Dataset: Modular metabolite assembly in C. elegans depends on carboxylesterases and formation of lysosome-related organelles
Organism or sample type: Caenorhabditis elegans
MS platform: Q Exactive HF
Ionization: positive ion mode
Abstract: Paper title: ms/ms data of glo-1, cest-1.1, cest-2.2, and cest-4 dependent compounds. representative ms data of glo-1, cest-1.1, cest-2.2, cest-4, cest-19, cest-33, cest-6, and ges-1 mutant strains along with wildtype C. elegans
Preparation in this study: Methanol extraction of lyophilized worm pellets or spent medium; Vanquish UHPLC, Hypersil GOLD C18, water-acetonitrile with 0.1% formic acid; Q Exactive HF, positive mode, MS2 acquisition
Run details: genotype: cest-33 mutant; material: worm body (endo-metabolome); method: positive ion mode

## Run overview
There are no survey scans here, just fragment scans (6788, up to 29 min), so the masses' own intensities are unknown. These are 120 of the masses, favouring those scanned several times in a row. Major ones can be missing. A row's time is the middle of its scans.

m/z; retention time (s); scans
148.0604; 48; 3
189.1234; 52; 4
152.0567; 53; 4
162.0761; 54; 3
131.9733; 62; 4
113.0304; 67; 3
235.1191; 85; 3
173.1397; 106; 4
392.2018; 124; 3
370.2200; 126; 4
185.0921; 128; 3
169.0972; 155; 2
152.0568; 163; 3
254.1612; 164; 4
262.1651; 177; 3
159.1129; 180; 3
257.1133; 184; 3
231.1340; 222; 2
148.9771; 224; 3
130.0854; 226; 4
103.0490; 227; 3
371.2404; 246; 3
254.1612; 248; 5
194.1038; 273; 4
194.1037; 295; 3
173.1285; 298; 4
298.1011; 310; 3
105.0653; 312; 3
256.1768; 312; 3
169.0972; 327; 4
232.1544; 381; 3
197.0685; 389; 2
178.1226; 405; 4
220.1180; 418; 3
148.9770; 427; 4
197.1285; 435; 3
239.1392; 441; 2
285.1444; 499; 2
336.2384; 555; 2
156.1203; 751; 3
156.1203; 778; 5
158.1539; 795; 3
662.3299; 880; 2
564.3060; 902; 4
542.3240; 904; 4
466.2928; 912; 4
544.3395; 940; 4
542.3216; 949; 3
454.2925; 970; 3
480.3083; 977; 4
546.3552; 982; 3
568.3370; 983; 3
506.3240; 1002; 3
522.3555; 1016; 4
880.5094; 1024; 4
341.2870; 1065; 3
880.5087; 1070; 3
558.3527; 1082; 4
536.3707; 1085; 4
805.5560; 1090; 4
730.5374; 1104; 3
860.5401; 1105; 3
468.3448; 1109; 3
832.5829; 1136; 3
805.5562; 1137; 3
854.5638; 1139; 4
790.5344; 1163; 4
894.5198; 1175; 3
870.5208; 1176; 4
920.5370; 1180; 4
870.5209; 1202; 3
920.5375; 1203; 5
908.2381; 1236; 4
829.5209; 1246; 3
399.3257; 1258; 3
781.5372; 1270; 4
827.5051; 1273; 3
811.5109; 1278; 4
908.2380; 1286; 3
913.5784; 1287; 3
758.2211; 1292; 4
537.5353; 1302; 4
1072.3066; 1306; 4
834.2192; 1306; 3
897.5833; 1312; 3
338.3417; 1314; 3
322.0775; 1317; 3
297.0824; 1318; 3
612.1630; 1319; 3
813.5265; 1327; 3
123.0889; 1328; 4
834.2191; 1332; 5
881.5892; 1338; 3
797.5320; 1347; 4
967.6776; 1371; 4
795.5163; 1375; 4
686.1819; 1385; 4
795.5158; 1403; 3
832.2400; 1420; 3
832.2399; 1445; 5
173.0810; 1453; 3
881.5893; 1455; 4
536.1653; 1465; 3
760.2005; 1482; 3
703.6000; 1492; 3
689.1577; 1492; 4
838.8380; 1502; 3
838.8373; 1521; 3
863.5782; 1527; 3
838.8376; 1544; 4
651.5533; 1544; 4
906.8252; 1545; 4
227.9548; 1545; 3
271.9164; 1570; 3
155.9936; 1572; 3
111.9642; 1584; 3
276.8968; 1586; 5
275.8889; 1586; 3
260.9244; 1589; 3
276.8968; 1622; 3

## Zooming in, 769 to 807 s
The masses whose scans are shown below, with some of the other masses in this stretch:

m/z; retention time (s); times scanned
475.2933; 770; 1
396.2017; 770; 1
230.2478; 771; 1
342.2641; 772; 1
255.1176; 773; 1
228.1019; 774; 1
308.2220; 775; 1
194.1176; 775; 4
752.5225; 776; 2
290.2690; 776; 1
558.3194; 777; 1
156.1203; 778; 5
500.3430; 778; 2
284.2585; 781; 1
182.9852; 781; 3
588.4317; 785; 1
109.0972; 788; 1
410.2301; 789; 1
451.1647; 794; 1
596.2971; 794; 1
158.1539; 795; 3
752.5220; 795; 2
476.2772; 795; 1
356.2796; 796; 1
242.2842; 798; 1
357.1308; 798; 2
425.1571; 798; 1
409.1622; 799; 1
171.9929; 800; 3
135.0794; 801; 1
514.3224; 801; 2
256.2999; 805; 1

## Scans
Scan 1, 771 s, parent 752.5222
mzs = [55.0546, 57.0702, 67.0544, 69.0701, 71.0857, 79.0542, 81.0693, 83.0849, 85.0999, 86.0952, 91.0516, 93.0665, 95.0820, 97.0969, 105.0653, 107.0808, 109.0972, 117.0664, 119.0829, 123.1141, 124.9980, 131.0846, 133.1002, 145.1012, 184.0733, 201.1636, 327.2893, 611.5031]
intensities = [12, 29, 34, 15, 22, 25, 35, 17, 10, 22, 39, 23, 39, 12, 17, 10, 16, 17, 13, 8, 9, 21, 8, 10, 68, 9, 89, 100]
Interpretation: Ion formula C42H75NO8P+; adduct and structure open.

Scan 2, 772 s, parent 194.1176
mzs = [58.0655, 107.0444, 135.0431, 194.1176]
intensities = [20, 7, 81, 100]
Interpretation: [M]+ of C11H16NO2; best candidate, uncertain: (4-carboxyphenyl)methyl-trimethylazanium, C[N+](C)(C)Cc1ccc(C(=O)O)cc1. Estimated probability 0.58.
Fragment ions:
  58.0655 = C3H8N+ (loss of C8H8O2)
  135.0431 = C8H7O2+ (loss of C3H9N)
  194.1176 = C11H16NO2+ (precursor)
Chance of each structure for C11H16NO2 [M]+:
  (4-carboxyphenyl)methyl-trimethylazanium, C[N+](C)(C)Cc1ccc(C(=O)O)cc1, p=0.58
  (3-carboxyphenyl)methyl-trimethylazanium, C[N+](C)(C)Cc1cccc(C(=O)O)c1, p=0.06
  not listed, p=0.36

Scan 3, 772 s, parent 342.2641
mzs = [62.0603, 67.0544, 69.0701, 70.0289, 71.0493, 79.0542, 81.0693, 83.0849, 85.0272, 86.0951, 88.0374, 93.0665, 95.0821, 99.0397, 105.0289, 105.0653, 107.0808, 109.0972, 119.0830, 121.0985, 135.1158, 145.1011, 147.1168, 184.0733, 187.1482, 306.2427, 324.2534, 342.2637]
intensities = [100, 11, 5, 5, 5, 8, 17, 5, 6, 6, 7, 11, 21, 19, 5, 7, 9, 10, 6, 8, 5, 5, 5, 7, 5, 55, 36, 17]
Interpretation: Ion formula probably C19H36NO4+. This ion alone may not settle the call.

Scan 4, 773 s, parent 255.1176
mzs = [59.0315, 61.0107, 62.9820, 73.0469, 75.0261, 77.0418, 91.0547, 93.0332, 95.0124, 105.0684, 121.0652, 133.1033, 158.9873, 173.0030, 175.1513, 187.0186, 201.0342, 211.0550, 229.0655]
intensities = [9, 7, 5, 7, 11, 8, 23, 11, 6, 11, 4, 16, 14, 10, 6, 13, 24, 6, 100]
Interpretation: Fragments with one fitting formula: 95.0124 C5H3O2+, 93.0332 C6H5O+.

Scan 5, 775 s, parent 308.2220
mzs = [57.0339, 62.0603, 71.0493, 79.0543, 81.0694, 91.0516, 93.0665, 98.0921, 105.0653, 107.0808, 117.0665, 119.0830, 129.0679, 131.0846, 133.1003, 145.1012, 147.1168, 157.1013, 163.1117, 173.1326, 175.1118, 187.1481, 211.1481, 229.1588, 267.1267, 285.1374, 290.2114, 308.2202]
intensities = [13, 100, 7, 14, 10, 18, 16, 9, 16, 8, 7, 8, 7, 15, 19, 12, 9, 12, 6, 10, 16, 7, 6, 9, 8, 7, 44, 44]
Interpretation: Ion formula probably C18H30NO3+. This spectrum alone may not be enough to confirm it. Estimated probability 0.68.
Fragment ions:
  57.0339 = C3H5O+
  71.0493 = C4H7O+
  79.0543 = C6H7+
  81.0694 = C6H9+
  131.0846 = C10H11+ (loss of C8H19NO3)
  133.1003 = C10H13+ (loss of C8H17NO3)
  147.1168 = C11H15+ (loss of C7H15NO3)
  308.2202 = C18H30NO3+ (precursor)

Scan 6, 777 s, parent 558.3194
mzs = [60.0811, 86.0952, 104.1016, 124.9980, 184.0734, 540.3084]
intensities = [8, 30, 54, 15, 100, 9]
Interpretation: Ion formula probably C28H49NO8P+. This ion alone may not settle the call.

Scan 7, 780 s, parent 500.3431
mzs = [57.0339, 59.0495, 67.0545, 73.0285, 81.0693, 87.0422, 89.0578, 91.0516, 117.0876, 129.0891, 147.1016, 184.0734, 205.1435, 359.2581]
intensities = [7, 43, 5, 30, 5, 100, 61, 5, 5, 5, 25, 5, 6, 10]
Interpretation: Ion formula probably C23H50NO10+. This spectrum alone may not be enough to confirm it. Some main peaks are unassigned, so the spectrum may be mixed.

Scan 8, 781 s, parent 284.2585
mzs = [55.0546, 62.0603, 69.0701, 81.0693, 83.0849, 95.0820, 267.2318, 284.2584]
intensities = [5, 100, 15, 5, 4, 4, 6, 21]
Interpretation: Fragments are those of a N-acylethanolamine. Mass fits NAE 15:1, C17H33NO2, as [M+H]+.
Fragment ions:
  55.0546 = C4H7+
  62.0603 = C2H8NO+
  69.0701 = C5H9+
  81.0693 = C6H9+
  83.0849 = C6H11+
  284.2584 = C17H34NO2+ (precursor)

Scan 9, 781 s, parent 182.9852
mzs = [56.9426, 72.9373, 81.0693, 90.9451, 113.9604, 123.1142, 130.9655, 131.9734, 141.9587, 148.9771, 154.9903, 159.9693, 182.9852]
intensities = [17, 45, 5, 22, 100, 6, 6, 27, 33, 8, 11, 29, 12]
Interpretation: Likely inorganic or metal-containing ion. Estimated probability 0.80.

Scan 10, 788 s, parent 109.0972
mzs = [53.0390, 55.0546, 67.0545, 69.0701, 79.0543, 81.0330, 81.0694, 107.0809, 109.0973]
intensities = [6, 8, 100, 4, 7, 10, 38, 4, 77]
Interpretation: Not annotated.

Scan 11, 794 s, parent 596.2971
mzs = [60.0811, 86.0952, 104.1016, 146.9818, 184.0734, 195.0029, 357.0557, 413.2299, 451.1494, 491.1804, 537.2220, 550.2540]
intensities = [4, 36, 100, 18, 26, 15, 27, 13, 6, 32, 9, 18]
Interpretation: Ion formula C28H48NNaO9P+; adduct and structure open. This ion alone may not settle the call.

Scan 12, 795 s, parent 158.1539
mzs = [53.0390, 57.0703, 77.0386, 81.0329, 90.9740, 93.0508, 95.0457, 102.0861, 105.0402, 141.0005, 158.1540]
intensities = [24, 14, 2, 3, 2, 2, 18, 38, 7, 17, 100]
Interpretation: Ion formula probably C9H20NO+.

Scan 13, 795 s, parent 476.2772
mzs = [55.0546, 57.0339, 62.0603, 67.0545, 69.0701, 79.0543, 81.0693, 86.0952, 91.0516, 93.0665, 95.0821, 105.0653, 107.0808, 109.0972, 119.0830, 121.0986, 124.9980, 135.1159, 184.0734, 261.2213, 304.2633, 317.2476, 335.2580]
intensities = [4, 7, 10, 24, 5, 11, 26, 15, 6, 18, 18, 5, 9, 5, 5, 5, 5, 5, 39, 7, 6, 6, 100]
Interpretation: Ion formula C23H43NO7P+; adduct and structure open. A better scan would help confirm this.

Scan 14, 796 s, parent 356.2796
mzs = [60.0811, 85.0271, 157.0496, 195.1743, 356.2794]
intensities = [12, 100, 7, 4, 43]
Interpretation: Ion C20H38NO4+, likely [M+H]+ of C20H37NO4; structure open. Estimated probability 0.93.
Fragment ions:
  60.0811 = C3H10N+
  85.0271 = C4H5O2+
  356.2794 = C20H38NO4+ (precursor)

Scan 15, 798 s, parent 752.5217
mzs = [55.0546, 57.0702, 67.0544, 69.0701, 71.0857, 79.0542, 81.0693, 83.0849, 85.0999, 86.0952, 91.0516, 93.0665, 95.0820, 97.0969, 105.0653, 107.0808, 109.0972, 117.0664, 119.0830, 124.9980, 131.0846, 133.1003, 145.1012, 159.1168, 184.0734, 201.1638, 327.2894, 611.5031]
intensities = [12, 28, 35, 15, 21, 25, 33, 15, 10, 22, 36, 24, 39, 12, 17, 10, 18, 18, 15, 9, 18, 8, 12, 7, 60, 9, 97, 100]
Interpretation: Ion formula C42H75NO8P+; adduct and structure open.

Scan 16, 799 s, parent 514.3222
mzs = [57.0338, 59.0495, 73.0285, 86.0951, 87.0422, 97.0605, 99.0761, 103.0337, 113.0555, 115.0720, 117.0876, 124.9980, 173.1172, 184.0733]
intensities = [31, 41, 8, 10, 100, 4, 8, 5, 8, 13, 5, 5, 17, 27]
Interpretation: Ion formula probably C23H48NO11+. This spectrum alone may not be enough to confirm it.

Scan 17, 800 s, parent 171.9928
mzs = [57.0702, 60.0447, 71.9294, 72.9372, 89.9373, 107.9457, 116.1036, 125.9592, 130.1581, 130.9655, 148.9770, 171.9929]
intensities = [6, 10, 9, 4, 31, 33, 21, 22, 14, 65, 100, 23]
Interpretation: Likely inorganic or metal-containing ion. Estimated probability 0.80.

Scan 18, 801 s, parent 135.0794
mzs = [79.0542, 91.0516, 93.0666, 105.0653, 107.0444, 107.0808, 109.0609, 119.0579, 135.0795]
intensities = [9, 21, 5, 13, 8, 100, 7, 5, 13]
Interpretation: Not annotated.

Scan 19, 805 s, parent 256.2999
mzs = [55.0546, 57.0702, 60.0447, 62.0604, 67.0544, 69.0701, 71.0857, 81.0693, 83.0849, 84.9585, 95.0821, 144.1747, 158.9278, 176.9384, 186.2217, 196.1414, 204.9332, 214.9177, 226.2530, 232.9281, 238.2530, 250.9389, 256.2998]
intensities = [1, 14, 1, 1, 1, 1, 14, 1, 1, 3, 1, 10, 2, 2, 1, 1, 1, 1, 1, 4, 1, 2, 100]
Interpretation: No annotation.

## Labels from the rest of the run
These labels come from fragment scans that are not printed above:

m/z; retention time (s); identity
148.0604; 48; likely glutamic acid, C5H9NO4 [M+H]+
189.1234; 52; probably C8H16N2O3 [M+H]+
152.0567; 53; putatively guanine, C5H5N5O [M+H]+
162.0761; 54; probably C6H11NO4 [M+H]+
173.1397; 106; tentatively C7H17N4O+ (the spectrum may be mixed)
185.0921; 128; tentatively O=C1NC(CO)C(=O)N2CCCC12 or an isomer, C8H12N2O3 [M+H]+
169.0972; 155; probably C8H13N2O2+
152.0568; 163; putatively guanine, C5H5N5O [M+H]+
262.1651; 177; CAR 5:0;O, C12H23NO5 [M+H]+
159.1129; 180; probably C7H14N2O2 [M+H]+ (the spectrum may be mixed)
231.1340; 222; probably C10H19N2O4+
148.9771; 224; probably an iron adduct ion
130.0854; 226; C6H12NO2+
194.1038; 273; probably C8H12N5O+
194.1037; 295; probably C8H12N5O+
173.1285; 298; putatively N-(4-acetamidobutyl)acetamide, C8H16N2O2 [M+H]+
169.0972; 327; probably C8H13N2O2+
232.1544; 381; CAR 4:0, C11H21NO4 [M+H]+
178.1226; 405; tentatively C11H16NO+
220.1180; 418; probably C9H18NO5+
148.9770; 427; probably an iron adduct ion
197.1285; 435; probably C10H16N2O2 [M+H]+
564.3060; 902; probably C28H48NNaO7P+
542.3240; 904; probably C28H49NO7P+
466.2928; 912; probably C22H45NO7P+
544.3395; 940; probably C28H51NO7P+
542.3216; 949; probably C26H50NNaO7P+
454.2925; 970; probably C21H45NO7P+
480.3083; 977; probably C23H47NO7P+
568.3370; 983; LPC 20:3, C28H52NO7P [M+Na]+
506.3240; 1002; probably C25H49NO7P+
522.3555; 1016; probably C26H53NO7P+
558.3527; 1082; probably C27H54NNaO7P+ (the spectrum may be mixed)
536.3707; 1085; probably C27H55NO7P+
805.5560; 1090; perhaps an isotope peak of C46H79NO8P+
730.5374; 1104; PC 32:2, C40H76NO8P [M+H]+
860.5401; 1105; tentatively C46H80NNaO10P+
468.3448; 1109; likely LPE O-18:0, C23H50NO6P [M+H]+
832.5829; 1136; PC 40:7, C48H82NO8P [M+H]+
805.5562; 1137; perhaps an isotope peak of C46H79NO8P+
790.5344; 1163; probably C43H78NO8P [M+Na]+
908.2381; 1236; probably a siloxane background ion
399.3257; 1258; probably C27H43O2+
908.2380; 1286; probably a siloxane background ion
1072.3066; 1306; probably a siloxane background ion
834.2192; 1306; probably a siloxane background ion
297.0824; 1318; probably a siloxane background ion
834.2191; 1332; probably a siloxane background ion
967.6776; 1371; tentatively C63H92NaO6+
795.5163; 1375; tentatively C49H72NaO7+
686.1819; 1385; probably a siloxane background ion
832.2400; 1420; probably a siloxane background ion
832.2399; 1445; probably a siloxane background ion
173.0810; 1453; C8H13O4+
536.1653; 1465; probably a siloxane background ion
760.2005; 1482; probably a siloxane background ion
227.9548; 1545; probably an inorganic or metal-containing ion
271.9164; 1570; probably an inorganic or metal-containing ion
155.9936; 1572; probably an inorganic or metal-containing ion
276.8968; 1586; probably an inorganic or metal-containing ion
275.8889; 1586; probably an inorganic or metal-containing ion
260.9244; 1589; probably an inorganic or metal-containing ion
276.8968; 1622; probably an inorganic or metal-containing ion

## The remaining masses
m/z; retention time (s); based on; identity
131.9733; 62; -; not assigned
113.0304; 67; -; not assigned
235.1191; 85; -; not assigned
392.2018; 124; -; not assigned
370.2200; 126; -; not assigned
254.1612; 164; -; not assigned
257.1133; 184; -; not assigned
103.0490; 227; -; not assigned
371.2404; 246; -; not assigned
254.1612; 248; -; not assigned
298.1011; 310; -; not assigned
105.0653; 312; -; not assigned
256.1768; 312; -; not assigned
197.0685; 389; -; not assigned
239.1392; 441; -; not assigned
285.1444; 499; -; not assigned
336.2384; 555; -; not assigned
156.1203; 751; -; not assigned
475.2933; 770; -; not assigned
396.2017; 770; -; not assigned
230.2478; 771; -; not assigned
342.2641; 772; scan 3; tentatively C19H36NO4+
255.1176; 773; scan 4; not assigned
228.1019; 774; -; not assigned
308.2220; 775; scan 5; tentatively C18H30NO3+
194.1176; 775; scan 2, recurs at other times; tentatively (4-carboxyphenyl)methyl-trimethylazanium, C11H16NO2 [M]+, usually a lab contaminant (perhaps background, or a peak's tail)
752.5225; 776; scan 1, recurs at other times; probably C42H75NO8P+ (perhaps background, or a peak's tail)
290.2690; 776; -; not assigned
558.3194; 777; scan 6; tentatively C28H49NO8P+
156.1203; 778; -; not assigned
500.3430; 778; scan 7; tentatively C23H50NO10+ (the spectrum may be mixed)
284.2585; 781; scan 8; NAE 15:1, C17H33NO2 [M+H]+
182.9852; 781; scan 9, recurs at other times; probably an inorganic or metal-containing ion (perhaps background, or a peak's tail)
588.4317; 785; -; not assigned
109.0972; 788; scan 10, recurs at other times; not assigned (perhaps background, or a peak's tail)
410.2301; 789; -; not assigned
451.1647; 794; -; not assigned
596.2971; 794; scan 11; probably C28H48NNaO9P+
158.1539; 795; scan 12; tentatively C9H20NO+
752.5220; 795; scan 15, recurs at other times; probably C42H75NO8P+ (perhaps background, or a peak's tail)
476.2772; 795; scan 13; probably C23H43NO7P+
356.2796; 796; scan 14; probably C20H37NO4 [M+H]+
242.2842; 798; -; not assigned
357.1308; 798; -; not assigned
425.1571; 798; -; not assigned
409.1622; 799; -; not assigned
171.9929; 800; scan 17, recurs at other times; probably an inorganic or metal-containing ion (perhaps background, or a peak's tail)
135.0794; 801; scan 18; not assigned
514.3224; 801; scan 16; tentatively C23H48NO11+
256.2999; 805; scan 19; not assigned
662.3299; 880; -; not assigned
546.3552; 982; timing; probably [M+H]+ of the molecule that gives 568.3370 (LPC 20:3)
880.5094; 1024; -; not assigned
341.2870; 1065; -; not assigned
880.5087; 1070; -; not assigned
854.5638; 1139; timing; probably [M+Na]+ of the molecule that gives 832.5829 (PC 40:7)
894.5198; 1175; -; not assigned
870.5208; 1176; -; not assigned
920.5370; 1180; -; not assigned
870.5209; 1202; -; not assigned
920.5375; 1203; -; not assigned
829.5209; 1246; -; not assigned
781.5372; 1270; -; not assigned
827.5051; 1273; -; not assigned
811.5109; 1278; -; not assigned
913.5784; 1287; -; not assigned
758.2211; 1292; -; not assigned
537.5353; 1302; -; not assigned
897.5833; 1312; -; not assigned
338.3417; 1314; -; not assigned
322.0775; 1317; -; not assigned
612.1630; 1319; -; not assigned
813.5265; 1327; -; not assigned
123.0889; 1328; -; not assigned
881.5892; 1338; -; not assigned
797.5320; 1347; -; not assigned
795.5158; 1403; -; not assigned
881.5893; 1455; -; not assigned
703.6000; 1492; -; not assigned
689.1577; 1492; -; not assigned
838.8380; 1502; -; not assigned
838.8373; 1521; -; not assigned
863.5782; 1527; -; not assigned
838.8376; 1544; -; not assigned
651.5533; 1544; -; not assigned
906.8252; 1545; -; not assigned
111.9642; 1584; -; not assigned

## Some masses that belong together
- At 983 s, 2 masses probably come from one molecule, LPC 20:3 (C28H52NO7P): 568.3370 [M+Na]+ and 546.3552 [M+H]+.
- At 1136 s, 2 masses probably come from one molecule, PC 40:7 (C48H82NO8P): 832.5829 [M+H]+ and 854.5638 [M+Na]+.